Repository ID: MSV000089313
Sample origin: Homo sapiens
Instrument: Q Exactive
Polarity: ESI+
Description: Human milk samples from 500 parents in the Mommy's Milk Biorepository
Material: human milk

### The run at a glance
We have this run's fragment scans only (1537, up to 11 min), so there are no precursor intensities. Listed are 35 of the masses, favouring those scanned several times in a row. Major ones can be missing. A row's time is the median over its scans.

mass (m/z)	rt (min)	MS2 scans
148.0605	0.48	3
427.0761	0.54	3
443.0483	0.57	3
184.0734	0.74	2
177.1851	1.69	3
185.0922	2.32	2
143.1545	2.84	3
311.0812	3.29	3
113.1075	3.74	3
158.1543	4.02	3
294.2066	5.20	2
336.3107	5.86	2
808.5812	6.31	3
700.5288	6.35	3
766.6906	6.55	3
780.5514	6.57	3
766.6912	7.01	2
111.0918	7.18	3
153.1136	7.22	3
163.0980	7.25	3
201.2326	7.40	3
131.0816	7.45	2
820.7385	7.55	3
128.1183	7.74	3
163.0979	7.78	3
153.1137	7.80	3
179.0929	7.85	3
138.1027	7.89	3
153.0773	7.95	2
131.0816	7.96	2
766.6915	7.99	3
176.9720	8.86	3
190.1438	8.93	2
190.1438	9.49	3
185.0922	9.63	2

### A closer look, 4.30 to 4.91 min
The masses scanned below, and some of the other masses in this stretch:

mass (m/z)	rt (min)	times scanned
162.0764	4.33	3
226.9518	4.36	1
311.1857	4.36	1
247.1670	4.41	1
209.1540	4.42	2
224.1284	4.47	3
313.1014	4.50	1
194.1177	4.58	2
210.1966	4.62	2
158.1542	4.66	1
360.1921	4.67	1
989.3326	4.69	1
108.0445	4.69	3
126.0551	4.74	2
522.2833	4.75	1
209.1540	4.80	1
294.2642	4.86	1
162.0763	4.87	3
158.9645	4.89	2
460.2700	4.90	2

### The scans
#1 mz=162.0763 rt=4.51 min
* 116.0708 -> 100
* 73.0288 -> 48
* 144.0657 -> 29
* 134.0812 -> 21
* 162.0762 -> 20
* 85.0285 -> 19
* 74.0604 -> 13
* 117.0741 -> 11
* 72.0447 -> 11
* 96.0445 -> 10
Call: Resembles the [M+H]+ spectrum of 5-aminolevulinic acid (NCC(=O)CCC(=O)O, m/z 132.0655); the precursor differs by +CH2O. That gives C6H11NO4 ([M+H]+). The scaffold is a hypothesis.
Assigned peaks:
- m/z 72.0447 C3H6NO+ (C3H6O3 lost)
- m/z 73.0288 C3H5O2+ (C3H7NO2 lost)
- m/z 85.0285 C4H5O2+ (C2H7NO2 lost)
- m/z 96.0445 C5H6NO+
- m/z 116.0708 C5H10NO2+ (CH2O2 lost)
- m/z 144.0657 C6H10NO3+ (H2O lost)
- m/z 162.0762 C6H12NO4+ precursor

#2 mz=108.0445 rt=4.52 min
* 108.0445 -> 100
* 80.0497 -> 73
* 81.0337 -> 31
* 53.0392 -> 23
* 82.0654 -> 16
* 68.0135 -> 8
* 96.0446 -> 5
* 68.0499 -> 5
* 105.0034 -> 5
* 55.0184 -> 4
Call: The ion is C6H6NO+. (p = 0.99).
Chance of each structure:
- 3-amino-4-hydroxycyclohexa-2,5-dien-1-one, NC1=CC(=O)C=CC1O as [M+H-H2O]+ (18%)
- Pyridine-3-carbaldehyde, O=Cc1cccnc1 as [M+H]+ (5%)
- not listed (77%)
Assigned peaks:
- m/z 53.0392 C4H5+ (C2HNO lost)
- m/z 55.0184 C3H3O+ (C3H3N lost)
- m/z 68.0135 C3H2NO+ (C3H4 lost)
- m/z 80.0497 C5H6N+ (CO lost)
- m/z 81.0337 C5H5O+ (HCN lost)
- m/z 108.0445 C6H6NO+ precursor

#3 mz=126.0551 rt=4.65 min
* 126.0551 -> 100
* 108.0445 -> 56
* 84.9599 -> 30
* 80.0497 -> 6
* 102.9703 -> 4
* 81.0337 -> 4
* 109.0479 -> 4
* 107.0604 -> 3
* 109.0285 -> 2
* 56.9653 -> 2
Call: Likely formula C6H7NO2 ([M+H]+, ion C6H8NO2+). (p = 0.96). Class: Phenols.
Chance of each structure for C6H7NO2 [M+H]+:
- 4-aminobenzene-1,3-diol, Nc1ccc(O)cc1O (11%)
- 4-Aminocatechol, Nc1ccc(O)c(O)c1 (11%)
- 3-aminobenzene-1,2-diol, Nc1cccc(O)c1O (7%)
- 2-aminobenzene-1,3-diol, Nc1c(O)cccc1O (5%)
- aminohydroquinone, Nc1cc(O)ccc1O (4%)
- not listed (62%)
Assigned peaks:
- m/z 80.0497 C5H6N+ (CH2O2 lost)
- m/z 81.0337 C5H5O+ (CH3NO lost)
- m/z 108.0445 C6H6NO+ (H2O lost)
- m/z 126.0551 C6H8NO2+ precursor

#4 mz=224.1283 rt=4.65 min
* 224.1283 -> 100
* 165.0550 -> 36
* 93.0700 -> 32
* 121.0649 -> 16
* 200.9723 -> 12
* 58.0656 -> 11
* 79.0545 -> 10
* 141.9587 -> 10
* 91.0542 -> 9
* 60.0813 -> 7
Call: The ion is C12H18NO3+. (p = 1.00).
Assigned peaks:
- m/z 58.0656 C3H8N+
- m/z 60.0813 C3H10N+
- m/z 79.0545 C6H7+
- m/z 91.0542 C7H7+
- m/z 93.0700 C7H9+
- m/z 121.0649 C8H9O+
- m/z 165.0550 C9H9O3+ (C3H9N lost)
- m/z 224.1283 C12H18NO3+ precursor

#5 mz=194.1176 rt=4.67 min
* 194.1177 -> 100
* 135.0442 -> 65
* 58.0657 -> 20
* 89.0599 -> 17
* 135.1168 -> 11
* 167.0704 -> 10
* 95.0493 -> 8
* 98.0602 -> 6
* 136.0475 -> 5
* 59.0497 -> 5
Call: The ion is C11H16NO2+. (p = 0.99).
Chance of each structure:
- (3-carboxyphenyl)methyl-trimethylazanium, C[N+](C)(C)Cc1cccc(C(=O)O)c1 as [M]+ (22%)
- (4-carboxyphenyl)methyl-trimethylazanium, C[N+](C)(C)Cc1ccc(C(=O)O)cc1 as [M]+ (17%)
- 1,3-Benzodioxolylbutanamine, CCC(N)Cc1ccc2c(c1)OCO2 as [M+H]+ (11%)
- C[N+](C)(C)CC(=O)c1ccc(O)cc1 as [M]+ (in silico) (3%)
- not listed (47%)
Assigned peaks:
- m/z 58.0657 C3H8N+
- m/z 59.0497 C3H7O+
- m/z 95.0493 C6H7O+ (C5H9NO lost)
- m/z 98.0602 C5H8NO+ (C6H8O lost)
- m/z 135.0442 C8H7O2+ (C3H9N lost)
- m/z 135.1168 C10H15+ (CHNO2 lost)
- m/z 194.1177 C11H16NO2+ precursor

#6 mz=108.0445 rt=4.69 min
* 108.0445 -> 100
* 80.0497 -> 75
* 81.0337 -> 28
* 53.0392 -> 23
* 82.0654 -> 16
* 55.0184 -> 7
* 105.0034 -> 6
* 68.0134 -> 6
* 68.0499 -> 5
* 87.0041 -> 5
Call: The ion is C6H6NO+. (p = 0.99).
Chance of each structure:
- 3-amino-4-hydroxycyclohexa-2,5-dien-1-one, NC1=CC(=O)C=CC1O as [M+H-H2O]+ (9%)
- Pyridine-3-carbaldehyde, O=Cc1cccnc1 as [M+H]+ (5%)
- not listed (86%)
Assigned peaks:
- m/z 53.0392 C4H5+ (C2HNO lost)
- m/z 55.0184 C3H3O+ (C3H3N lost)
- m/z 68.0134 C3H2NO+ (C3H4 lost)
- m/z 80.0497 C5H6N+ (CO lost)
- m/z 81.0337 C5H5O+ (HCN lost)
- m/z 108.0445 C6H6NO+ precursor

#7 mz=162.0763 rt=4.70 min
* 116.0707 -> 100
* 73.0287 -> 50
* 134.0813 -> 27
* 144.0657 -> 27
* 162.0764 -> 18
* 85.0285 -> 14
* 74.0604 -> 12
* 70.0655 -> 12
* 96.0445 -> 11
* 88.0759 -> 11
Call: The ion is C6H12NO4+. (p = 1.00).
Assigned peaks:
- m/z 70.0655 C4H8N+ (C2H4O4 lost)
- m/z 73.0287 C3H5O2+ (C3H7NO2 lost)
- m/z 74.0604 C3H8NO+ (C3H4O3 lost)
- m/z 85.0285 C4H5O2+ (C2H7NO2 lost)
- m/z 88.0759 C4H10NO+ (C2H2O3 lost)
- m/z 96.0445 C5H6NO+
- m/z 116.0707 C5H10NO2+ (CH2O2 lost)
- m/z 134.0813 C5H12NO3+ (CO lost)
- m/z 144.0657 C6H10NO3+ (H2O lost)
- m/z 162.0764 C6H12NO4+ precursor

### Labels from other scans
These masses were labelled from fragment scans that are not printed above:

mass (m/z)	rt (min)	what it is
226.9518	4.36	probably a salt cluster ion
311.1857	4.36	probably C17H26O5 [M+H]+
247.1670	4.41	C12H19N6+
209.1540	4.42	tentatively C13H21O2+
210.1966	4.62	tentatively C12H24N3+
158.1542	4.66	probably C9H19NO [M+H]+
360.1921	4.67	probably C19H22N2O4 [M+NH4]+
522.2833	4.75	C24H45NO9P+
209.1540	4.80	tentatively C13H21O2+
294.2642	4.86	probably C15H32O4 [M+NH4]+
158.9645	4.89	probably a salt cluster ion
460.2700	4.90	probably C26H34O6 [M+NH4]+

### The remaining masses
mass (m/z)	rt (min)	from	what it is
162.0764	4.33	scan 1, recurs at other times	probably C6H11NO4 [M+H]+ (perhaps background, or a peak's tail)
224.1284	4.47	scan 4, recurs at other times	C12H18NO3+ (perhaps background, or a peak's tail)
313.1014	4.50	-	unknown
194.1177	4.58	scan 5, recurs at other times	C11H16NO2+ (perhaps background, or a peak's tail)
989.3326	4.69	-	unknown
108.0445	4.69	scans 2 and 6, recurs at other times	C6H6NO+ (perhaps background, or a peak's tail)
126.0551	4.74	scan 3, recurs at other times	probably C6H7NO2 [M+H]+ (perhaps background, or a peak's tail)
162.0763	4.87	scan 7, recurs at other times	C6H12NO4+ (perhaps background, or a peak's tail)